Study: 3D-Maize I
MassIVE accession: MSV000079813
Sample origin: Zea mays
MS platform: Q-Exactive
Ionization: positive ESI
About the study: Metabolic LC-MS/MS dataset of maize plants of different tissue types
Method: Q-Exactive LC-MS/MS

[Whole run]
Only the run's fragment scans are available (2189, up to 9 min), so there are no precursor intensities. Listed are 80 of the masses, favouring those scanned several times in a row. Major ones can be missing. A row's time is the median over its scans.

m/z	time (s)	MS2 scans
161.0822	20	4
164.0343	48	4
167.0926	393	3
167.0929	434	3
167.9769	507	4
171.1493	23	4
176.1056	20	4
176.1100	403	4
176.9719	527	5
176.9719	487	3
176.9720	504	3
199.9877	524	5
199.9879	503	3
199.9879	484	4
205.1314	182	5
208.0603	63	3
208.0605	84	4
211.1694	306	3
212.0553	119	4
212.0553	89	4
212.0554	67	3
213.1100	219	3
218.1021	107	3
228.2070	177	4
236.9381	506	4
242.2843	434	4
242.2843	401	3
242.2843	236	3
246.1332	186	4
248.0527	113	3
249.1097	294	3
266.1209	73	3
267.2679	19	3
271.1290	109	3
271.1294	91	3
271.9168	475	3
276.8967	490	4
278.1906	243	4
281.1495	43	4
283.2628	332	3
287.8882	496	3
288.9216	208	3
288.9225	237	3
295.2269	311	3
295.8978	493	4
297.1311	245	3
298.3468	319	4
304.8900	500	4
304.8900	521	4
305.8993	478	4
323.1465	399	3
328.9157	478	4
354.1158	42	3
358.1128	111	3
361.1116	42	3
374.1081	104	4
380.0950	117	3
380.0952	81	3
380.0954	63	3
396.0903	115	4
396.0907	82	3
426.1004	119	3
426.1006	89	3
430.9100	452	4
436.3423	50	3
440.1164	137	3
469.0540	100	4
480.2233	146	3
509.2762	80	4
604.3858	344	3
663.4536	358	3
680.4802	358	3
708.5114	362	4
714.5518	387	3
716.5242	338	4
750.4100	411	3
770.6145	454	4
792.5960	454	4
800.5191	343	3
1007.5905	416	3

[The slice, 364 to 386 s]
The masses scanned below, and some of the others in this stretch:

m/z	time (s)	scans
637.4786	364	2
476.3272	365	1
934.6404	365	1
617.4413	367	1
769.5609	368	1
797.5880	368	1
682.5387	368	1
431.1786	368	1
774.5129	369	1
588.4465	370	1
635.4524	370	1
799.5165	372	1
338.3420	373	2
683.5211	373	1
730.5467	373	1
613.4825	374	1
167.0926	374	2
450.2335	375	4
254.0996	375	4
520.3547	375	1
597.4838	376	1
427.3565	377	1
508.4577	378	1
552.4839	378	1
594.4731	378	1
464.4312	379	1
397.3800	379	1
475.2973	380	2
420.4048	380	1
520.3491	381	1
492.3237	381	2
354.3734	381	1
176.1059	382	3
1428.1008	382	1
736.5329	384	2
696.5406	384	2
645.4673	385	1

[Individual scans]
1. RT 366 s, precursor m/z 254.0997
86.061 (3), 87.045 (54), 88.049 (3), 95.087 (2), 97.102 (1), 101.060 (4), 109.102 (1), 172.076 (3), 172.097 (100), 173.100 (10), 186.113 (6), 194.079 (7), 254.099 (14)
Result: Assigned ions: 172.097 C8H14NO3+, 87.045 C4H7O2+. [M+Na]+ of C10H17NO5; best candidate, uncertain: 2-[acetyl(2-acetyloxyethyl)amino]ethyl acetate, CC(=O)OCCN(CCOC(C)=O)C(C)=O. Confidence 0.65. Likely class: Carboxylic acids and derivatives.
Structure candidates for C10H17NO5 [M+Na]+, most likely first:
  2-[acetyl(2-acetyloxyethyl)amino]ethyl acetate, CC(=O)OCCN(CCOC(C)=O)C(C)=O, p=0.65
  other, p=0.35

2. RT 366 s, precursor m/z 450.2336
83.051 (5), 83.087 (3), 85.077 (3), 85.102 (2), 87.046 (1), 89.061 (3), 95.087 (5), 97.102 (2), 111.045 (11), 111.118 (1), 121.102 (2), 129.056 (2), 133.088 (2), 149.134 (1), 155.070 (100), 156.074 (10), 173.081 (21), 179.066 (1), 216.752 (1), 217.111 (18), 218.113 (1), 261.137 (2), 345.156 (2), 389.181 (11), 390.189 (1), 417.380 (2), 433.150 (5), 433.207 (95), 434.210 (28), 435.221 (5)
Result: Assigned product ions: 389.181 C18H29O9+, 173.081 C8H13O4+, 155.070 C8H11O3+, 111.045 C6H7O2+. [M+NH4]+ of C20H32O10, probably 1,4,7,14,17,20-hexaoxacyclohexacosane-8,13,21,26-tetrone, O=C1CCCCC(=O)OCCOCCOC(=O)CCCCC(=O)OCCOCCO1. Confidence 0.73. Likely class: Carboxylic acids and derivatives.
Structure candidates for C20H32O10 [M+NH4]+, most likely first:
  1,4,7,14,17,20-hexaoxacyclohexacosane-8,13,21,26-tetrone, O=C1CCCCC(=O)OCCOCCOC(=O)CCCCC(=O)OCCOCCO1, p=0.73
  other, p=0.27

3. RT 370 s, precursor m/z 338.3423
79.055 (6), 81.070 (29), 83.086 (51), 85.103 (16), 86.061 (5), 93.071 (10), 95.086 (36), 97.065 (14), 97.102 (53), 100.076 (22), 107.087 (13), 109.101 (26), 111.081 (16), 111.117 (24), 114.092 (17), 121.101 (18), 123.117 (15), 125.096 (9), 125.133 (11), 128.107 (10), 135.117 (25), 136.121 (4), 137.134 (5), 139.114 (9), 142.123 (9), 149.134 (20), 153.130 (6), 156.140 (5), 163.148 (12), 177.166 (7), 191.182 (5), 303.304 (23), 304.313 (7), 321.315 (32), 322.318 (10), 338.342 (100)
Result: Assigned ions: 135.117 C10H15+, 109.101 C8H13+, 97.102 C7H13+, 95.086 C7H11+, 83.086 C6H11+, 81.070 C6H9+. Likely formula C22H43NO ([M+H]+, ion C22H44NO+). Confidence 0.98. Likely class: Fatty Acyls.

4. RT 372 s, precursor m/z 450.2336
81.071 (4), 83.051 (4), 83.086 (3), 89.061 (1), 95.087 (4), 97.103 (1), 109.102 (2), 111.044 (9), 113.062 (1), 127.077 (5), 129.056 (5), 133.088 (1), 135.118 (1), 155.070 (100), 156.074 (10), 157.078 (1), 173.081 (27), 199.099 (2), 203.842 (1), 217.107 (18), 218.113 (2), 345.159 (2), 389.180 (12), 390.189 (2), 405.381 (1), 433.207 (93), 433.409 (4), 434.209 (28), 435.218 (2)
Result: Assigned product ions: 433.207 C20H33O10+, 217.107 C10H17O5+, 173.081 C8H13O4+, 155.070 C8H11O3+. [M+NH4]+ of C20H32O10, probably 1,4,7,14,17,20-hexaoxacyclohexacosane-8,13,21,26-tetrone, O=C1CCCCC(=O)OCCOCCOC(=O)CCCCC(=O)OCCOCCO1. Confidence 0.74. Likely class: Carboxylic acids and derivatives.
Structure candidates for C20H32O10 [M+NH4]+, most likely first:
  1,4,7,14,17,20-hexaoxacyclohexacosane-8,13,21,26-tetrone, O=C1CCCCC(=O)OCCOCCOC(=O)CCCCC(=O)OCCOCCO1, p=0.74
  other, p=0.26

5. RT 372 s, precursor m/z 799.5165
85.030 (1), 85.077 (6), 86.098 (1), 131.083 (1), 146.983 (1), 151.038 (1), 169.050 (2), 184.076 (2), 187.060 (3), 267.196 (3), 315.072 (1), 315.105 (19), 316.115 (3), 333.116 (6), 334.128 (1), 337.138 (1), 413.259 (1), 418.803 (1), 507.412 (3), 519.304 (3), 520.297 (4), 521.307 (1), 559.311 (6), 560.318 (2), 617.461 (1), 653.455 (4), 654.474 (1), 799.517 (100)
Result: Assigned product ions: 559.311 C26H48NaO11+, 187.060 C8H11O5+. Tentative composition C41H76NaO13+.

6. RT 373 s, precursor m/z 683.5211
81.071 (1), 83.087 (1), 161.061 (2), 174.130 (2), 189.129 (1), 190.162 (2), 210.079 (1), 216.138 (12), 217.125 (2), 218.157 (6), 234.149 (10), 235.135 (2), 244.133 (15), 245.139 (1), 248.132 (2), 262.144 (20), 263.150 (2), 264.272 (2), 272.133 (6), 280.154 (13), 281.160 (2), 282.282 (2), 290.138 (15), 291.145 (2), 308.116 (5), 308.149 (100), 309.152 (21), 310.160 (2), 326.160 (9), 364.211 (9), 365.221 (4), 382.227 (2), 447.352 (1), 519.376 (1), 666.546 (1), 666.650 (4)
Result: Assigned product ions: 244.133 C15H18NO2+, 216.138 C14H18NO+. Tentative composition C38H71N2O8+.

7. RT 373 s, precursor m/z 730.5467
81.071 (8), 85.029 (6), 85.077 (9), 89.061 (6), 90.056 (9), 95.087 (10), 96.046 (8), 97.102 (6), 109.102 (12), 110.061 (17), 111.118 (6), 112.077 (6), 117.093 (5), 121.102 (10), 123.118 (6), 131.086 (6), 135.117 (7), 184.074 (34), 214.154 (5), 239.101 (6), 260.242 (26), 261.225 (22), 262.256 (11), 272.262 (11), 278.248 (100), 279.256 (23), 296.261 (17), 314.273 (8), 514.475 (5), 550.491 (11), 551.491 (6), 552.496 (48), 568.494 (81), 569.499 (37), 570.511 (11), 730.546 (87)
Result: Losses from the precursor: C6H10O5 to 568.494. Small ions: 135.117 C10H15+, 131.086 C10H11+. No formula scored well. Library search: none.

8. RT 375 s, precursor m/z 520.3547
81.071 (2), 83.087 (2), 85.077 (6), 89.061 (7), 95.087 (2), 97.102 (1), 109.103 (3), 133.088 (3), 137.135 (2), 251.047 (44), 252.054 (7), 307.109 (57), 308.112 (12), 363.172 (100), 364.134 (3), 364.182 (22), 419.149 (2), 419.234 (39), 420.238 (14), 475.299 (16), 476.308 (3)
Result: Losses from the precursor: C2H7N to 475.299. Tentative composition C30H51NO4P+.

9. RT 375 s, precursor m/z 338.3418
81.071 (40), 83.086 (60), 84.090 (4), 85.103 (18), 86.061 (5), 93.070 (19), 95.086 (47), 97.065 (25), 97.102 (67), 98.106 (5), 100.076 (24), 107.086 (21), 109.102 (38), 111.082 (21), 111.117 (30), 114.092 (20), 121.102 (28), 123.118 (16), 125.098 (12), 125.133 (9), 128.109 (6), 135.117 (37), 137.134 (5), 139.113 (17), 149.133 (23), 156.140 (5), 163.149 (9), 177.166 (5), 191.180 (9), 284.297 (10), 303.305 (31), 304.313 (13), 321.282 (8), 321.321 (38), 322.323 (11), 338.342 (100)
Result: Losses from the precursor: H2O + NH3 to 303.305. Fragments: 303.305 C22H39+, 135.117 C10H15+, 109.102 C8H13+, 97.102 C7H13+, 95.086 C7H11+, 83.086 C6H11+. Likely formula C22H43NO ([M+H]+, ion C22H44NO+). Confidence 0.97. Likely class: Fatty Acyls.

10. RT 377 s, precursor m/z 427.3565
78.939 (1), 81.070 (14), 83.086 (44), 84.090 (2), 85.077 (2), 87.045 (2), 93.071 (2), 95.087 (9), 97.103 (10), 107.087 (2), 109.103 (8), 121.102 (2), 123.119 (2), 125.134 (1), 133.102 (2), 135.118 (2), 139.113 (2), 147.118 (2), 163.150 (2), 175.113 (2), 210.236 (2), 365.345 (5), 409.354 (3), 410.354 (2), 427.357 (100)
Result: The ion is C29H47O2+. Confidence 0.98. Likely class: Steroids and steroid derivatives. This scan alone may not settle the call.
Structure candidates for C29H46O2 [M+H]+, most likely first:
  6-Hydroxystigmasta-4,22-dien-3-one, CCC(C=CC(C)C1CCC2C3CC(O)C4=CC(=O)CCC4(C)C3CCC12C)C(C)C, p=0.14
  7-Oxostigmasterol, CCC(C=CC(C)C1CCC2C3C(=O)C=C4CC(O)CCC4(C)C3CCC12C)C(C)C, p=0.06
  other, p=0.80

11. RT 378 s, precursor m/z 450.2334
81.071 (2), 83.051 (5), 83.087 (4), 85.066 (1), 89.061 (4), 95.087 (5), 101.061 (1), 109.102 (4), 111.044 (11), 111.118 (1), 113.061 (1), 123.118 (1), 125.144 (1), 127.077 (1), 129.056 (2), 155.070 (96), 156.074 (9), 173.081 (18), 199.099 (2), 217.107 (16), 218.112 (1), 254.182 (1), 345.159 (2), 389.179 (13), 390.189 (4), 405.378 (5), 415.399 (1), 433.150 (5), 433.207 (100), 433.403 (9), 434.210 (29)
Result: Fragment formulas: 217.107 C10H17O5+, 173.081 C8H13O4+, 155.070 C8H11O3+, 111.044 C6H7O2+. The ion is C20H36NO10+.

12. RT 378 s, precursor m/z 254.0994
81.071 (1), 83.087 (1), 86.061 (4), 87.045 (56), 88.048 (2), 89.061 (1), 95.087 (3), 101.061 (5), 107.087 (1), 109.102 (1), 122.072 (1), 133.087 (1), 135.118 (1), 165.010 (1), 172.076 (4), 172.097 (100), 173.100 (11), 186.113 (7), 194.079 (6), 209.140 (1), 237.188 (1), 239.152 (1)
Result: Fragments: 186.113 C9H16NO3+, 172.097 C8H14NO3+, 87.045 C4H7O2+. [M+Na]+ of C10H17NO5; best candidate, uncertain: 2-[acetyl(2-acetyloxyethyl)amino]ethyl acetate, CC(=O)OCCN(CCOC(C)=O)C(C)=O. Confidence 0.65. Likely class: Carboxylic acids and derivatives.
Structure candidates for C10H17NO5 [M+Na]+, most likely first:
  2-[acetyl(2-acetyloxyethyl)amino]ethyl acetate, CC(=O)OCCN(CCOC(C)=O)C(C)=O, p=0.65
  other, p=0.35

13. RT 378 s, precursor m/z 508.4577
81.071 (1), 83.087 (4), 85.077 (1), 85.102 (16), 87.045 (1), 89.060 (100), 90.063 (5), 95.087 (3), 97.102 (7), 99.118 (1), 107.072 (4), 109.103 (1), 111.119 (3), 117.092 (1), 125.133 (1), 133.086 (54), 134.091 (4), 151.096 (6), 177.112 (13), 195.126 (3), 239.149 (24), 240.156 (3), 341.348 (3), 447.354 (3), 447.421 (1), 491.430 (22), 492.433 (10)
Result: Fragment formulas: 151.096 C6H15O4+, 97.102 C7H13+, 85.102 C6H13+. Tentatively 2-[2-[2-[2-(2-octadecoxyethoxy)ethoxy]ethoxy]ethoxy]ethanol, CCCCCCCCCCCCCCCCCCOCCOCCOCCOCCOCCO or a related isomer (C28H58O6, [M+NH4]+). Confidence 0.59. Likely class: Organooxygen compounds.

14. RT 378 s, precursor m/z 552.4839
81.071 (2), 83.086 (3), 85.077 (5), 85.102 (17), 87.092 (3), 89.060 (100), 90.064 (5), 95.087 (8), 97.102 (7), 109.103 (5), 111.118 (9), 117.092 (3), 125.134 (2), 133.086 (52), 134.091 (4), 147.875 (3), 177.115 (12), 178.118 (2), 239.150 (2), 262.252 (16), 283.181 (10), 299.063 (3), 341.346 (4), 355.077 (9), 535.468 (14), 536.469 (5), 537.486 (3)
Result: Tentatively CCCCCCCCCCCCCCCCCCOCCOCCOCCOCCOCCOCCO or a related isomer (C30H62O7, [M+NH4]+). Confidence 0.61. Likely class: Organooxygen compounds. This scan alone may not settle the call.

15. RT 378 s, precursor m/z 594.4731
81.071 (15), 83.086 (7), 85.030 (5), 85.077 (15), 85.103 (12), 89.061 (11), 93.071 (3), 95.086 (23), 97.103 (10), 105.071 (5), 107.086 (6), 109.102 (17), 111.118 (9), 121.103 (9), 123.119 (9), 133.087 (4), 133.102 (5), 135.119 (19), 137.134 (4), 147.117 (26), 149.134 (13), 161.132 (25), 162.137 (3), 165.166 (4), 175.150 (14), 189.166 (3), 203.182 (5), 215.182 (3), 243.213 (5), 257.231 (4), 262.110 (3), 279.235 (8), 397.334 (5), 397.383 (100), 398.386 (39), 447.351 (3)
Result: Peaks explained: 161.132 C12H17+, 147.117 C11H15+. The ion is C35H64NO6+.

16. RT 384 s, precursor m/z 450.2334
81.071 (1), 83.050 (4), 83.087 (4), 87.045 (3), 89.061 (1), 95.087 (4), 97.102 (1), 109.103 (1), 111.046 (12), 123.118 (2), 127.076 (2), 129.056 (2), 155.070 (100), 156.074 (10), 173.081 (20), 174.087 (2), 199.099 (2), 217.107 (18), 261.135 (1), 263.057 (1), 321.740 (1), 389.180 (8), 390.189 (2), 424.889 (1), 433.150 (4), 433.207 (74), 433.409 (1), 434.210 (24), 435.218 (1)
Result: [M+NH4]+ of C20H32O10, probably 1,4,7,14,17,20-hexaoxacyclohexacosane-8,13,21,26-tetrone, O=C1CCCCC(=O)OCCOCCOC(=O)CCCCC(=O)OCCOCCO1. Confidence 0.74. Likely class: Carboxylic acids and derivatives.
Structure candidates for C20H32O10 [M+NH4]+, most likely first:
  1,4,7,14,17,20-hexaoxacyclohexacosane-8,13,21,26-tetrone, O=C1CCCCC(=O)OCCOCCOC(=O)CCCCC(=O)OCCOCCO1, p=0.74
  other, p=0.26

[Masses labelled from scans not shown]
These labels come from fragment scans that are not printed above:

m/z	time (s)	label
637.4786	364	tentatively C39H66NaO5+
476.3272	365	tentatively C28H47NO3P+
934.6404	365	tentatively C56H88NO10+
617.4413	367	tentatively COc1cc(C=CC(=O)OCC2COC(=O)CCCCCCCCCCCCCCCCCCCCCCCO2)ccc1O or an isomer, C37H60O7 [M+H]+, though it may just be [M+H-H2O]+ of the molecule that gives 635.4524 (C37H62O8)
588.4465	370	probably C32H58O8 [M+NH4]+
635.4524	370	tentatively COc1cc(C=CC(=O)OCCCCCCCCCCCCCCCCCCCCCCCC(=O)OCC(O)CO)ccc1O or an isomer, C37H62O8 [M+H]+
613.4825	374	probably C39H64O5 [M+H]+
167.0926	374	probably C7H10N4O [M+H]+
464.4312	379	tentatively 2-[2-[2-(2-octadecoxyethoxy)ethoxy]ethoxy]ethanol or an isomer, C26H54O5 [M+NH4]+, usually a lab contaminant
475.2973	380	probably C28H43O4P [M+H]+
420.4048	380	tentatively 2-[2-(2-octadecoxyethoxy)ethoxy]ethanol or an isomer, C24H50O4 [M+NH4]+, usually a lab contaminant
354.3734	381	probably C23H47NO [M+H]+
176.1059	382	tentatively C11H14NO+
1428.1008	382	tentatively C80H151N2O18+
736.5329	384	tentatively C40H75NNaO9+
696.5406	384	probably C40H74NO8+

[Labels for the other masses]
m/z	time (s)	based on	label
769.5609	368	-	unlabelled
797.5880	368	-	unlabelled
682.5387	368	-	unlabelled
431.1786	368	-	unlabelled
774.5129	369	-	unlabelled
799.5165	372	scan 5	tentatively C41H76NaO13+
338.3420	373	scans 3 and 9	probably C22H43NO [M+H]+
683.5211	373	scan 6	tentatively C38H71N2O8+
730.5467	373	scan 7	unlabelled
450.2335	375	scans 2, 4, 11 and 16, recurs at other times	likely 1,4,7,14,17,20-hexaoxacyclohexacosane-8,13,21,26-tetrone, C20H32O10 [M+NH4]+, usually a lab contaminant (perhaps background, or a peak's tail)
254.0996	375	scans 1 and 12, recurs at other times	tentatively 2-[acetyl(2-acetyloxyethyl)amino]ethyl acetate, C10H17NO5 [M+Na]+, usually a lab contaminant (perhaps background, or a peak's tail)
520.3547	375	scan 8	tentatively C30H51NO4P+
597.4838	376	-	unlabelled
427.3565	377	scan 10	probably C29H47O2+
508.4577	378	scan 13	tentatively 2-[2-[2-[2-(2-octadecoxyethoxy)ethoxy]ethoxy]ethoxy]ethanol or an isomer, C28H58O6 [M+NH4]+, usually a lab contaminant
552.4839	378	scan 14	tentatively CCCCCCCCCCCCCCCCCCOCCOCCOCCOCCOCCOCCO or an isomer, C30H62O7 [M+NH4]+, usually a lab contaminant
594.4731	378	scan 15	probably C35H64NO6+
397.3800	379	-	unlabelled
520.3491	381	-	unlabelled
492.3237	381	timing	probably [M+NH4]+ of the molecule that gives 475.2973 (C28H43O4P)
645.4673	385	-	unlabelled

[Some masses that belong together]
- At 380 s, 2 masses probably come from one molecule, C28H43O4P: 475.2973 [M+H]+ and 492.3237 [M+NH4]+.